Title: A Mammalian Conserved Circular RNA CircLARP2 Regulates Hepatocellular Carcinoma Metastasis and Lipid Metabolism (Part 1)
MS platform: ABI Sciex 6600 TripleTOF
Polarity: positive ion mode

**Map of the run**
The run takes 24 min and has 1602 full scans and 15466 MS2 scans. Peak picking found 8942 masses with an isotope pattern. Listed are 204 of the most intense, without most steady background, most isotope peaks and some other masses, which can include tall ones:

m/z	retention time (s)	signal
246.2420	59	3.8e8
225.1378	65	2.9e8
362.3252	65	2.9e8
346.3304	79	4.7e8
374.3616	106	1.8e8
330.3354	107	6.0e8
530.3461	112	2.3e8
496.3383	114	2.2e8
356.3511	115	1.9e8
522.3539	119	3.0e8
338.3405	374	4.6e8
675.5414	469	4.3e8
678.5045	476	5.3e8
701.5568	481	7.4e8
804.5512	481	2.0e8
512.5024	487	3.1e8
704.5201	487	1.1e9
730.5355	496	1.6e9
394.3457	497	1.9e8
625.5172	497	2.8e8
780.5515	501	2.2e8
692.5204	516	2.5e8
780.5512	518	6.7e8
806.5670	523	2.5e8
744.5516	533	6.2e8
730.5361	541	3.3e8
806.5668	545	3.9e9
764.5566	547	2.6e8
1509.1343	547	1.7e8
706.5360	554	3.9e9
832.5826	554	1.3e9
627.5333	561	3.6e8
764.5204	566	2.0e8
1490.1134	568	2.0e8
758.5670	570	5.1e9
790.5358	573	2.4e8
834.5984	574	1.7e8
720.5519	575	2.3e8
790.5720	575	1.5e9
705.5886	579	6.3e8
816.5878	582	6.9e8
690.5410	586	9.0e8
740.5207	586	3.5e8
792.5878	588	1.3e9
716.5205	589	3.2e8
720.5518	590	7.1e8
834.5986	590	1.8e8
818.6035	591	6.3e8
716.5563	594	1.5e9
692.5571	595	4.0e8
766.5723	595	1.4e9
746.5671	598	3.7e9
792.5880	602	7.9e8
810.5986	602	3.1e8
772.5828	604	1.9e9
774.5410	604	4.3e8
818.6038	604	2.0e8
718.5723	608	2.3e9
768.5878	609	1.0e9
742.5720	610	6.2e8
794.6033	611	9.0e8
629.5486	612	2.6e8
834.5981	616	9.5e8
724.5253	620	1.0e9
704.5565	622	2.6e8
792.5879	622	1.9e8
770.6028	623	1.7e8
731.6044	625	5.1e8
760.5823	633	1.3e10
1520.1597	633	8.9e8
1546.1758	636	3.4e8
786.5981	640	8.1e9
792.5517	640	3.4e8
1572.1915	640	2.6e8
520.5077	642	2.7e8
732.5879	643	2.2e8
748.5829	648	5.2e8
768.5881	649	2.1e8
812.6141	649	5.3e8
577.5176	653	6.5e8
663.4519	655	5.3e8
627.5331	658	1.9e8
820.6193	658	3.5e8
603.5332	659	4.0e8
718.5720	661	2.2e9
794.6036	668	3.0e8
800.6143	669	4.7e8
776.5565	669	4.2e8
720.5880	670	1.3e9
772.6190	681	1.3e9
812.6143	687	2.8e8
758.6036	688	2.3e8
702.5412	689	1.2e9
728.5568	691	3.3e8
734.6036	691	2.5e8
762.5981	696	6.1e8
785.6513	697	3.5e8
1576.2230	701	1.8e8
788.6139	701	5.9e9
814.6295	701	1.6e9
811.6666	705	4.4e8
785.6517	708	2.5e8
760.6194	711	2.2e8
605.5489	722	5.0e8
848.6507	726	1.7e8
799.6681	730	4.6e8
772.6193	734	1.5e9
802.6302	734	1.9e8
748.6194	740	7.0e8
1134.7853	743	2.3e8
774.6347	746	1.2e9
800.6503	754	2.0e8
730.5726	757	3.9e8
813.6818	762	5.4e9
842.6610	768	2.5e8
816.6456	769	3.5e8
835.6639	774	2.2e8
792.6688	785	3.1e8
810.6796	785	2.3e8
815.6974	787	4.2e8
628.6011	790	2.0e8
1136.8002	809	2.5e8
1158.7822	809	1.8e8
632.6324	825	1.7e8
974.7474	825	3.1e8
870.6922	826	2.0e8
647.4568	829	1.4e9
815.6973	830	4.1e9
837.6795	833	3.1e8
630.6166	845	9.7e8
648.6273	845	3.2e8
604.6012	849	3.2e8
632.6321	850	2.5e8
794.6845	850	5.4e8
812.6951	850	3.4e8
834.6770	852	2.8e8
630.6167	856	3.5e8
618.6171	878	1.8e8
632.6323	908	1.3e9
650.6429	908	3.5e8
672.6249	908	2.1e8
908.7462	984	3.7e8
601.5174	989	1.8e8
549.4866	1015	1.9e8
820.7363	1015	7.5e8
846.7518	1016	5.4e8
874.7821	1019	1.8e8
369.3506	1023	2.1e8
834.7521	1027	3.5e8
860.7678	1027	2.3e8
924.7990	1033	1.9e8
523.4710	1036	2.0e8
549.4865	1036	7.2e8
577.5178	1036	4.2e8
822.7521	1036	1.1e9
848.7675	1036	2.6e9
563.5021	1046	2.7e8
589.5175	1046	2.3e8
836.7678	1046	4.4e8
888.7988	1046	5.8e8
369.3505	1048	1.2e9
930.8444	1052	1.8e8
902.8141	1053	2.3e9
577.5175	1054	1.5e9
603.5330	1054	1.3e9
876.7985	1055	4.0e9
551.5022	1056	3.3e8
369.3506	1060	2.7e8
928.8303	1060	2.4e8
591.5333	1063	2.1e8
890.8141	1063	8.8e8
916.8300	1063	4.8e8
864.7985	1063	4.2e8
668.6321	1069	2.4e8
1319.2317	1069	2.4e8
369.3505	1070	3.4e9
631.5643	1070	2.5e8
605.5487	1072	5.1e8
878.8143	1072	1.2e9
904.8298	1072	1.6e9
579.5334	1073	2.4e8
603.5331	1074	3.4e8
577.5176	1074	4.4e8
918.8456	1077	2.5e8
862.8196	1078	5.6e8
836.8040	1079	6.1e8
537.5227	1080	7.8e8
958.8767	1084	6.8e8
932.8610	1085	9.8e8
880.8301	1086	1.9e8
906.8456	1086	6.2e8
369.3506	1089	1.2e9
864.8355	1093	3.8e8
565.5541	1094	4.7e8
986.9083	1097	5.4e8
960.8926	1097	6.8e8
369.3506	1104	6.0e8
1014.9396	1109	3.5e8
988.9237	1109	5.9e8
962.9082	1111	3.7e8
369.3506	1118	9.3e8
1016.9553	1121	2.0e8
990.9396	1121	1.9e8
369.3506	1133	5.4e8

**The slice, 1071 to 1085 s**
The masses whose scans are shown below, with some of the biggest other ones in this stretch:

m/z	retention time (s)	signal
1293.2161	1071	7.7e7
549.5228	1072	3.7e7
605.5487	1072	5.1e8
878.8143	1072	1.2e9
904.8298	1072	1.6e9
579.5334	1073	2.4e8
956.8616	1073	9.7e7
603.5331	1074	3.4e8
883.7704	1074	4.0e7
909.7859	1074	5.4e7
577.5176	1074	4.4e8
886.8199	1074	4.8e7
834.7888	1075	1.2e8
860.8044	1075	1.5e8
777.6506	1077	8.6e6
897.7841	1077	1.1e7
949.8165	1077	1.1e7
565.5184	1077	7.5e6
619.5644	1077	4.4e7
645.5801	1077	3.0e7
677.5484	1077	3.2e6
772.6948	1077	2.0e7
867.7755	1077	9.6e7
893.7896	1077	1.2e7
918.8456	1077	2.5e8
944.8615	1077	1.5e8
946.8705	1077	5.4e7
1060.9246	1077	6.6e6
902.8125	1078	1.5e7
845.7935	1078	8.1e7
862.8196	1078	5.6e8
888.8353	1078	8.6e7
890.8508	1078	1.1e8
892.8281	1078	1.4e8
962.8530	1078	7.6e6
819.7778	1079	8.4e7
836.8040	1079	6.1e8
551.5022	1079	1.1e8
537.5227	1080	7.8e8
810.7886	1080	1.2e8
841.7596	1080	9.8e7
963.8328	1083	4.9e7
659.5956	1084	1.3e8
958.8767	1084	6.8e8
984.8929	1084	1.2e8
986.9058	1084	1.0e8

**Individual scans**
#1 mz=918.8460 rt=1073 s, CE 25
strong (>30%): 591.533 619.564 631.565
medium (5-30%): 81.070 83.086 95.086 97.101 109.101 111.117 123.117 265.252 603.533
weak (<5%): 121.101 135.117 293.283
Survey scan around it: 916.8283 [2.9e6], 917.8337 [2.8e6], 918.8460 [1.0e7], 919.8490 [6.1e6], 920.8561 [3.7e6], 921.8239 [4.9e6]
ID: triacylglycerol; TG 55:2; C58H108O6; [M+NH4]+.
Peak formulas, by exact mass: 81.070 C6H9+ | 83.086 C6H11+ | 95.086 C7H11+ | 97.101 C7H13+ | 109.101 C8H13+ | 111.117 C8H15+ | 121.101 C9H13+ | 123.117 C9H15+ | 135.117 C10H15+ | 265.252 C18H33O+ | 293.283 C20H37O+ | 591.533 C38H71O4+ | 603.533 C39H71O4+ | 619.564 C40H75O4+ | 631.565 C41H75O4+

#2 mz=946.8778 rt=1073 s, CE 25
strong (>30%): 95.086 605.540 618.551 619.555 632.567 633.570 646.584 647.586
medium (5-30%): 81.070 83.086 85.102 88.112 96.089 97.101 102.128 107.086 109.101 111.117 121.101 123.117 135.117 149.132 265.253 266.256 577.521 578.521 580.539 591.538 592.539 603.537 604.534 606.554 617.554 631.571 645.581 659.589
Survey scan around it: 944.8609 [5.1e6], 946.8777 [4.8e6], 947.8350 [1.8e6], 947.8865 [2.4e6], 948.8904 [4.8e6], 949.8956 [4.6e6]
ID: Best ion formula, uncertain: C60H116NO6+. Class: Glycerolipids.
Peak formulas, by exact mass: 81.070 C6H9+ | 83.086 C6H11+ | 85.102 C6H13+ | 95.086 C7H11+ | 97.101 C7H13+ | 107.086 C8H11+ | 109.101 C8H13+ | 111.117 C8H15+ | 121.101 C9H13+ | 123.117 C9H15+ | 135.117 C10H15+ | 149.132 C11H17+ | 265.253 C18H33O+ | 577.521 C37H69O4+ | 603.537 C39H71O4+ | 605.540 C38H71NO4+• | 619.555 C39H73NO4+• | 633.570 C40H75NO4+• | 645.581 C42H77O4+ | 647.586 C41H77NO4+•

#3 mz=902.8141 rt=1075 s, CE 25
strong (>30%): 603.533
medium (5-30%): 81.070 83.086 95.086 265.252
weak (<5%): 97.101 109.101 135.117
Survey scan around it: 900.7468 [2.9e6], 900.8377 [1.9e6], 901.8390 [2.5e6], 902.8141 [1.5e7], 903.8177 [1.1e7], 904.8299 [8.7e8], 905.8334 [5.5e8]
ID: triacylglycerol; TG 54:3; C57H104O6; [M+NH4]+.
Peak formulas, by exact mass: 81.070 C6H9+ | 83.086 C6H11+ | 95.086 C7H11+ | 97.101 C7H13+ | 109.101 C8H13+ | 135.117 C10H15+ | 265.252 C18H33O+ | 603.533 C39H71O4+

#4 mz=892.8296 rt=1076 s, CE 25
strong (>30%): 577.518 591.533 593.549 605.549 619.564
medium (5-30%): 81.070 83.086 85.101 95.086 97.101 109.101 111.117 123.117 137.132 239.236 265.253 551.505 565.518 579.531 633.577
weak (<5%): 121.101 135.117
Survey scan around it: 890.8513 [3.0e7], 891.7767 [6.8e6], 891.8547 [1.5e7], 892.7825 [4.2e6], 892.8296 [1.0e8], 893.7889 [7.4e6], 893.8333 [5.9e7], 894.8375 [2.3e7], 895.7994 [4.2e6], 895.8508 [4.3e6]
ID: [M+NH4]+ of TG 53:1, C56H106O6 (rule-based lipid annotation).
Peak formulas, by exact mass: 81.070 C6H9+ | 83.086 C6H11+ | 85.101 C6H13+ | 95.086 C7H11+ | 97.101 C7H13+ | 109.101 C8H13+ | 111.117 C8H15+ | 121.101 C9H13+ | 123.117 C9H15+ | 135.117 C10H15+ | 137.132 C10H17+ | 239.236 C16H31O+ | 265.253 C18H33O+ | 551.505 C35H67O4+ | 565.518 C36H69O4+ | 577.518 C37H69O4+ | 591.533 C38H71O4+ | 593.549 C38H73O4+ | 605.549 C39H73O4+ | 619.564 C40H75O4+

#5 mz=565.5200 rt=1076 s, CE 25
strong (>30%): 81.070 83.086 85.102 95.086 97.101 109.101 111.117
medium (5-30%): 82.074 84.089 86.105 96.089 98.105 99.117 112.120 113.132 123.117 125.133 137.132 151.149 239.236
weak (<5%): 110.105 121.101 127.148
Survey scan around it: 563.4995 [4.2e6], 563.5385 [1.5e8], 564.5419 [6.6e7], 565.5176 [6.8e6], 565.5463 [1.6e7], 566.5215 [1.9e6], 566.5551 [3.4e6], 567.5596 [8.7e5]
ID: Comes out with scan 4, whose fragments include this mass, so it may be a piece formed before the scan. Going by this scan only: Best ion formula, uncertain: C36H69O4+. The spectrum may be mixed.
Peak formulas, by exact mass: 81.070 C6H9+ | 83.086 C6H11+ | 85.102 C6H13+ | 95.086 C7H11+ | 97.101 C7H13+ | 99.117 C7H15+ | 109.101 C8H13+ | 111.117 C8H15+ | 113.132 C8H17+ | 121.101 C9H13+ | 123.117 C9H15+ | 125.133 C9H17+ | 127.148 C9H19+ | 137.132 C10H17+ | 151.149 C11H19+ | 239.236 C16H31O+

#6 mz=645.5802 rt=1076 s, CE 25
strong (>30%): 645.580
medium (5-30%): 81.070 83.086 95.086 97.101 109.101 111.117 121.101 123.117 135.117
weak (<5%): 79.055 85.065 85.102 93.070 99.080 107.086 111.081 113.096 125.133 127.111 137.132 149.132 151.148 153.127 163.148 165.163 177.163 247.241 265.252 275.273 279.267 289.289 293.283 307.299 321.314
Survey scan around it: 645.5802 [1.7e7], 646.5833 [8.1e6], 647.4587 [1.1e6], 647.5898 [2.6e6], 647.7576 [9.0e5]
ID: Best ion formula, uncertain: C42H77O4+. Class: Glycerolipids.
Peak formulas, by exact mass: 79.055 C6H7+ | 81.070 C6H9+ | 83.086 C6H11+ | 85.065 C5H9O+ | 85.102 C6H13+ | 93.070 C7H9+ | 95.086 C7H11+ | 97.101 C7H13+ | 99.080 C6H11O+ | 107.086 C8H11+ | 109.101 C8H13+ | 111.081 C7H11O+ | 111.117 C8H15+ | 113.096 C7H13O+ | 121.101 C9H13+ | 123.117 C9H15+ | 125.133 C9H17+ | 127.111 C8H15O+ | 135.117 C10H15+ | 137.132 C10H17+ | 149.132 C11H17+ | 151.148 C11H19+ | 153.127 C10H17O+ | 163.148 C12H19+ | 165.163 C12H21+ | 177.163 C13H21+ | 247.241 C18H31+ | 265.252 C18H33O+ | 275.273 C20H35+ | 289.289 C21H37+ | 307.299 C21H39O+ | 645.580 precursor

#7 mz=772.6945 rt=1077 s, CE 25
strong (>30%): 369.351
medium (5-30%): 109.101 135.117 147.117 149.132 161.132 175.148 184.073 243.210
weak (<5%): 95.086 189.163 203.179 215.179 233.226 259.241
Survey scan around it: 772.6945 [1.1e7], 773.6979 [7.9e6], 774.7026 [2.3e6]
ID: Likely the lipid CE 26:5 (C53H86O2, [M+NH4]+).
Peak formulas, by exact mass: 95.086 C7H11+ | 109.101 C8H13+ | 135.117 C10H15+ | 147.117 C11H15+ | 149.132 C11H17+ | 161.132 C12H17+ | 175.148 C13H19+ | 189.163 C14H21+ | 203.179 C15H23+ | 215.179 C16H23+ | 233.226 C17H29+ | 243.210 C18H27+ | 259.241 C19H31+ | 369.351 C27H45+

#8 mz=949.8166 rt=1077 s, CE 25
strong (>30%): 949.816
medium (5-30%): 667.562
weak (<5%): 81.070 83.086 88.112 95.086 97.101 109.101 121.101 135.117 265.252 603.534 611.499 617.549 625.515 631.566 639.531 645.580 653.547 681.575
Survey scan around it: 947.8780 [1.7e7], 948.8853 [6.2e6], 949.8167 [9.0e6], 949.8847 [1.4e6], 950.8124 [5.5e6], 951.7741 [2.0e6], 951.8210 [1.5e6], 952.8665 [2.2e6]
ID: Best ion formula, uncertain: C60H110NaO6+.
Peak formulas, by exact mass: 81.070 C6H9+ | 83.086 C6H11+ | 95.086 C7H11+ | 97.101 C7H13+ | 109.101 C8H13+ | 121.101 C9H13+ | 135.117 C10H15+ | 265.252 C18H33O+ | 611.499 C38H68NaO4+ | 625.515 C39H70NaO4+ | 631.566 C41H75O4+ | 639.531 C40H72NaO4+ | 653.547 C41H74NaO4+ | 667.562 C42H76NaO4+ | 949.816 precursor

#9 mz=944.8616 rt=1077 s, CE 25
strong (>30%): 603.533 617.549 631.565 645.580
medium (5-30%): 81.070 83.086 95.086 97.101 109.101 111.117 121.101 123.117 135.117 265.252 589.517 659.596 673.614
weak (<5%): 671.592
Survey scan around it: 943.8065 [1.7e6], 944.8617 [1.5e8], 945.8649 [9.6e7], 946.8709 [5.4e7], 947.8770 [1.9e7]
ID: Level 3: TG 57:3 | C60H110O6 | [M+NH4]+. Only the total of carbons and double bonds is known.
Peak formulas, by exact mass: 81.070 C6H9+ | 83.086 C6H11+ | 95.086 C7H11+ | 97.101 C7H13+ | 109.101 C8H13+ | 111.117 C8H15+ | 121.101 C9H13+ | 123.117 C9H15+ | 135.117 C10H15+ | 265.252 C18H33O+ | 589.517 C38H69O4+ | 603.533 C39H71O4+ | 617.549 C40H73O4+ | 631.565 C41H75O4+ | 645.580 C42H77O4+ | 659.596 C43H79O4+ | 673.614 C44H81O4+

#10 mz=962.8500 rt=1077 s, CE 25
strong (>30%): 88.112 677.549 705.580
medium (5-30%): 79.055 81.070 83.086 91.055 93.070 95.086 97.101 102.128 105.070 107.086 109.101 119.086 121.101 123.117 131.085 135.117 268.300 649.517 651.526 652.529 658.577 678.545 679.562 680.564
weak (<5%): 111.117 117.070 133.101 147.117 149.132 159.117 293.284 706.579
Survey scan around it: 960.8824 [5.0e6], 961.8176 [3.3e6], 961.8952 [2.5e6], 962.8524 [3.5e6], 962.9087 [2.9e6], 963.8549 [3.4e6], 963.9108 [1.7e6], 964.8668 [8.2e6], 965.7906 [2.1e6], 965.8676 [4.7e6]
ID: Small ions: 135.117 C10H15+, 131.085 C10H11+, 123.117 C9H15+, 121.101 C9H13+, 119.086 C9H11+, 109.101 C8H13+, 107.086 C8H11+, 105.070 C8H9+, 102.128 C6H16N+, 97.101 C7H13+, 95.086 C7H11+, 93.070 C7H9+, 91.055 C7H7+, 88.112 C5H14N+, 83.086 C6H11+, 81.070 C6H9+, 79.055 C6H7+.

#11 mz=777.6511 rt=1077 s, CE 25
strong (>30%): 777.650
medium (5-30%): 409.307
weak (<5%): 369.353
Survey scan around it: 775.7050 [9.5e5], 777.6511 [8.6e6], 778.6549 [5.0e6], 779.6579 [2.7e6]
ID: Elutes with scan 7, and the two masses fit one molecule, C53H86O2, as [M+NH4]+ there and [M+Na]+ here. Likely the lipid CE 26:5 (C53H86O2, [M+Na]+). Another ion of the same compound would help confirm this.
Peak formulas, by exact mass: 409.307 C26H42NaO2+ | 777.650 precursor

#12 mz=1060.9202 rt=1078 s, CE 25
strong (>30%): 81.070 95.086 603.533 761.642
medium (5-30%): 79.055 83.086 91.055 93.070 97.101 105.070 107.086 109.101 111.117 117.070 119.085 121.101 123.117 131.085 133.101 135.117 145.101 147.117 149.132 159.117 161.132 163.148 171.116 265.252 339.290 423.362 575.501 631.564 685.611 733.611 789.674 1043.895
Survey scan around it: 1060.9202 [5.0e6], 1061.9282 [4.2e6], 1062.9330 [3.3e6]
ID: Likely formula C69H118O6 ([M+NH4]+, ion C69H122NO6+).
Peak formulas, by exact mass: 79.055 C6H7+ | 81.070 C6H9+ | 83.086 C6H11+ | 91.055 C7H7+ | 93.070 C7H9+ | 95.086 C7H11+ | 97.101 C7H13+ | 105.070 C8H9+ | 107.086 C8H11+ | 109.101 C8H13+ | 111.117 C8H15+ | 117.070 C9H9+ | 119.085 C9H11+ | 121.101 C9H13+ | 123.117 C9H15+ | 131.085 C10H11+ | 133.101 C10H13+ | 135.117 C10H15+ | 145.101 C11H13+ | 147.117 C11H15+ | 149.132 C11H17+ | 159.117 C12H15+ | 161.132 C12H17+ | 163.148 C12H19+ | 171.116 C13H15+ | 265.252 C18H33O+ | 339.290 C21H39O3+ | 423.362 C30H47O+ | 603.533 C39H71O4+ | 685.611 C45H81O4+ | 733.611 C49H81O4+ | 761.642 C51H85O4+ | 789.674 C53H89O4+

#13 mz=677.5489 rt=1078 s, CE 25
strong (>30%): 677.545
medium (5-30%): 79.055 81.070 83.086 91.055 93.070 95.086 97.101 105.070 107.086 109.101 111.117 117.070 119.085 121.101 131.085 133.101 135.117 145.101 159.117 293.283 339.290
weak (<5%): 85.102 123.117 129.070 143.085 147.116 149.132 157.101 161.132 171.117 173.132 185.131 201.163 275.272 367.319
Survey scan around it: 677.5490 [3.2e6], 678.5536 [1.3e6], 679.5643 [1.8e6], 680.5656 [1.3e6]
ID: Small ions: 173.132 C13H17+, 171.117 C13H15+, 161.132 C12H17+, 159.117 C12H15+, 157.101 C12H13+, 149.132 C11H17+, 147.116 C11H15+, 145.101 C11H13+, 143.085 C11H11+, 135.117 C10H15+, 133.101 C10H13+, 131.085 C10H11+, 129.070 C10H9+, 123.117 C9H15+, 121.101 C9H13+, 119.085 C9H11+, 117.070 C9H9+, 111.117 C8H15+, 109.101 C8H13+, 107.086 C8H11+, 105.070 C8H9+, 97.101 C7H13+, 95.086 C7H11+, 93.070 C7H9+, 91.055 C7H7+, 85.102 C6H13+, 83.086 C6H11+, 81.070 C6H9+, 79.055 C6H7+. Possible markers: 91.055 (benzyl or tropylium).

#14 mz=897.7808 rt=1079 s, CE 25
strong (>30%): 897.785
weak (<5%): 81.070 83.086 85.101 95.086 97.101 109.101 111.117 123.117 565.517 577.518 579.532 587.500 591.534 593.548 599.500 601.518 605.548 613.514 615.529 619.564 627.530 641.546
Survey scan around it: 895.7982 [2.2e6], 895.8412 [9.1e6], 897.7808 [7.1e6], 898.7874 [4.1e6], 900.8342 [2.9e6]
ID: Appears at about the same time as scan 4, and the two masses fit one molecule, C56H106O6, as [M+NH4]+ there and [M+Na]+ here. Going by this scan only: Small ions: 123.117 C9H15+, 111.117 C8H15+, 109.101 C8H13+, 97.101 C7H13+, 95.086 C7H11+, 85.101 C6H13+, 83.086 C6H11+, 81.070 C6H9+.

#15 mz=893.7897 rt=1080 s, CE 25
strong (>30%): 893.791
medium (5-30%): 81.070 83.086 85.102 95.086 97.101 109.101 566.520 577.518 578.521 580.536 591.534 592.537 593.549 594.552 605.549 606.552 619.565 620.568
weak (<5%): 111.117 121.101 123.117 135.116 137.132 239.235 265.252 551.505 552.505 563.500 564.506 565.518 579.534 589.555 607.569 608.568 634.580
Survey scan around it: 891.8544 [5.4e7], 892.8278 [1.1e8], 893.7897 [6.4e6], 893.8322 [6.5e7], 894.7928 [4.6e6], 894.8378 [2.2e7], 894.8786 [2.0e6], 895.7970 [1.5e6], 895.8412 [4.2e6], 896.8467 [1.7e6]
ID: The ion is C57H106NaO5+. Another ion of the same compound would help confirm this. The spectrum may be mixed.

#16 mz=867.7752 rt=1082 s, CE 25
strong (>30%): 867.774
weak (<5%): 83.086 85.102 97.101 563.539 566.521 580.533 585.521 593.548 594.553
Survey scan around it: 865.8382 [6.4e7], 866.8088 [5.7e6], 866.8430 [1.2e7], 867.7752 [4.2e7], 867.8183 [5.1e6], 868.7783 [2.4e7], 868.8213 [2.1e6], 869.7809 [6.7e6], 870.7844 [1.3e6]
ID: Best ion formula, uncertain: C55H104NaO5+.
Peak formulas, by exact mass: 83.086 C6H11+ | 85.102 C6H13+ | 97.101 C7H13+ | 585.521 C37H70NaO3+ | 593.548 C36H74NaO4+ | 867.774 precursor

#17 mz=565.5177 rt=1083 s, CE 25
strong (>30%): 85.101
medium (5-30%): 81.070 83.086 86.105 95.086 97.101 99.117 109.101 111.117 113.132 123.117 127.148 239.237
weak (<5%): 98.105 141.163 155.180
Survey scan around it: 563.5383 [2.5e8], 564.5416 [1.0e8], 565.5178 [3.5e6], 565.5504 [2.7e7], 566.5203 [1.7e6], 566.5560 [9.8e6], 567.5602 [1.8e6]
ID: Elutes with scan 4, whose fragments include this mass, so it may be a piece broken off in the ion source. Without that clue: Best ion formula, uncertain: C36H69O4+. The spectrum may be mixed.
Peak formulas, by exact mass: 81.070 C6H9+ | 83.086 C6H11+ | 85.101 C6H13+ | 95.086 C7H11+ | 97.101 C7H13+ | 99.117 C7H15+ | 109.101 C8H13+ | 111.117 C8H15+ | 113.132 C8H17+ | 123.117 C9H15+ | 127.148 C9H19+ | 141.163 C10H21+ | 155.180 C11H23+ | 239.237 C16H31O+

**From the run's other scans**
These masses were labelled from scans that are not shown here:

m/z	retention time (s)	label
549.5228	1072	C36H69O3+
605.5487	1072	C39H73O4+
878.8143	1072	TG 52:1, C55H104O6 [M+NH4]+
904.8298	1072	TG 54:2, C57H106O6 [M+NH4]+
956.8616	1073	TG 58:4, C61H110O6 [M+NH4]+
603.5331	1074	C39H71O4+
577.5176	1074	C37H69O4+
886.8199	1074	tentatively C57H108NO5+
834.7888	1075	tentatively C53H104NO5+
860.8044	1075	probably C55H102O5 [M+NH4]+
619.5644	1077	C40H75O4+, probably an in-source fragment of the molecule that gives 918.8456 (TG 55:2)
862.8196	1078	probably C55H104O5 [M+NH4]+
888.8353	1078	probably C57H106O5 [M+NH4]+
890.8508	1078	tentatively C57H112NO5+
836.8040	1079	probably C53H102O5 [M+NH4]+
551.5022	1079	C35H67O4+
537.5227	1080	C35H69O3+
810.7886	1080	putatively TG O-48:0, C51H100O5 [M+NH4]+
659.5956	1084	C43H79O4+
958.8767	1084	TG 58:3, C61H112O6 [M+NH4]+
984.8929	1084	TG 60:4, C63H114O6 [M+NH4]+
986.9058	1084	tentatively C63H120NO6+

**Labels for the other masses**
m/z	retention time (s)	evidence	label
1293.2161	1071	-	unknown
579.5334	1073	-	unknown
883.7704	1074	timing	probably [M+Na]+ of the molecule that gives 878.8143 (TG 52:1)
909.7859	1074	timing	probably [M+Na]+ of the molecule that gives 904.8298 (TG 54:2)
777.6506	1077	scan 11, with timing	probably [M+Na]+ of the molecule that gives 772.6948 (likely CE 26:5)
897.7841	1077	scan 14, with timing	probably [M+Na]+ of the molecule that gives 892.8281 (TG 53:1)
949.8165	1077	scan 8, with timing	probably [M+Na]+ of the molecule that gives 944.8615 (TG 57:3)
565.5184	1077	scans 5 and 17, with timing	C36H69O4+, probably an in-source fragment of the molecule that gives 892.8281 (TG 53:1)
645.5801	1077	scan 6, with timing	C42H77O4+, probably an in-source fragment of the molecule that gives 944.8615 (TG 57:3)
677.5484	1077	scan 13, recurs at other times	unknown (perhaps background, or a peak's tail)
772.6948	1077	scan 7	likely CE 26:5, C53H86O2 [M+NH4]+
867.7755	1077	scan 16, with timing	probably [M+Na]+ of the molecule that gives 862.8196 (C55H104O5)
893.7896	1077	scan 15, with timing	probably [M+Na]+ of the molecule that gives 888.8353 (C57H106O5)
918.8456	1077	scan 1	TG 55:2, C58H108O6 [M+NH4]+
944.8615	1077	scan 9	TG 57:3, C60H110O6 [M+NH4]+
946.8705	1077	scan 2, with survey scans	probably an isotope peak of 944.8615, and not the ion that its scan alone suggests
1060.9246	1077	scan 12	probably C69H118O6 [M+NH4]+
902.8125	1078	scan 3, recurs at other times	TG 54:3, C57H104O6 [M+NH4]+ (perhaps background, or a peak's tail)
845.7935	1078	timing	probably [M+H]+ of the molecule that gives 862.8196 (C55H104O5)
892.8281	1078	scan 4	TG 53:1, C56H106O6 [M+NH4]+
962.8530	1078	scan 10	unknown
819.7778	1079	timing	probably [M+H]+ of the molecule that gives 836.8040 (C53H102O5)
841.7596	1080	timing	probably [M+Na]+ of the molecule that gives 836.8040 (C53H102O5)
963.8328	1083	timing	probably [M+Na]+ of the molecule that gives 958.8767 (TG 58:3)

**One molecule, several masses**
- At 1072 s, 2 masses probably come from one molecule, TG 54:2 (C57H106O6): 904.8298 [M+NH4]+ and 909.7859 [M+Na]+.
- At 1072 s, 2 masses probably come from one molecule, TG 52:1 (C55H104O6): 878.8143 [M+NH4]+ and 883.7704 [M+Na]+.
- At 1077 s, 2 masses probably come from one molecule, TG 55:2 (C58H108O6): 918.8456 [M+NH4]+ and 619.5644 fragment.
- At 1077 s, 3 masses probably come from one molecule, TG 57:3 (C60H110O6): 944.8615 [M+NH4]+, 949.8165 [M+Na]+ and 645.5801 fragment.
- At 1077 s, 2 masses probably come from one molecule, likely CE 26:5 (C53H86O2): 772.6948 [M+NH4]+ and 777.6506 [M+Na]+.
- At 1078 s, 3 masses probably come from one molecule, TG 53:1 (C56H106O6): 892.8281 [M+NH4]+, 897.7841 [M+Na]+ and 565.5184 fragment.
- At 1078 s, 3 masses probably come from one molecule, C55H104O5: 862.8196 [M+NH4]+, 845.7935 [M+H]+ and 867.7755 [M+Na]+.
- At 1078 s, 2 masses probably come from one molecule, C57H106O5: 888.8353 [M+NH4]+ and 893.7896 [M+Na]+.
- At 1079 s, 3 masses probably come from one molecule, C53H102O5: 836.8040 [M+NH4]+, 819.7778 [M+H]+ and 841.7596 [M+Na]+.
- At 1084 s, 2 masses probably come from one molecule, TG 58:3 (C61H112O6): 958.8767 [M+NH4]+ and 963.8328 [M+Na]+.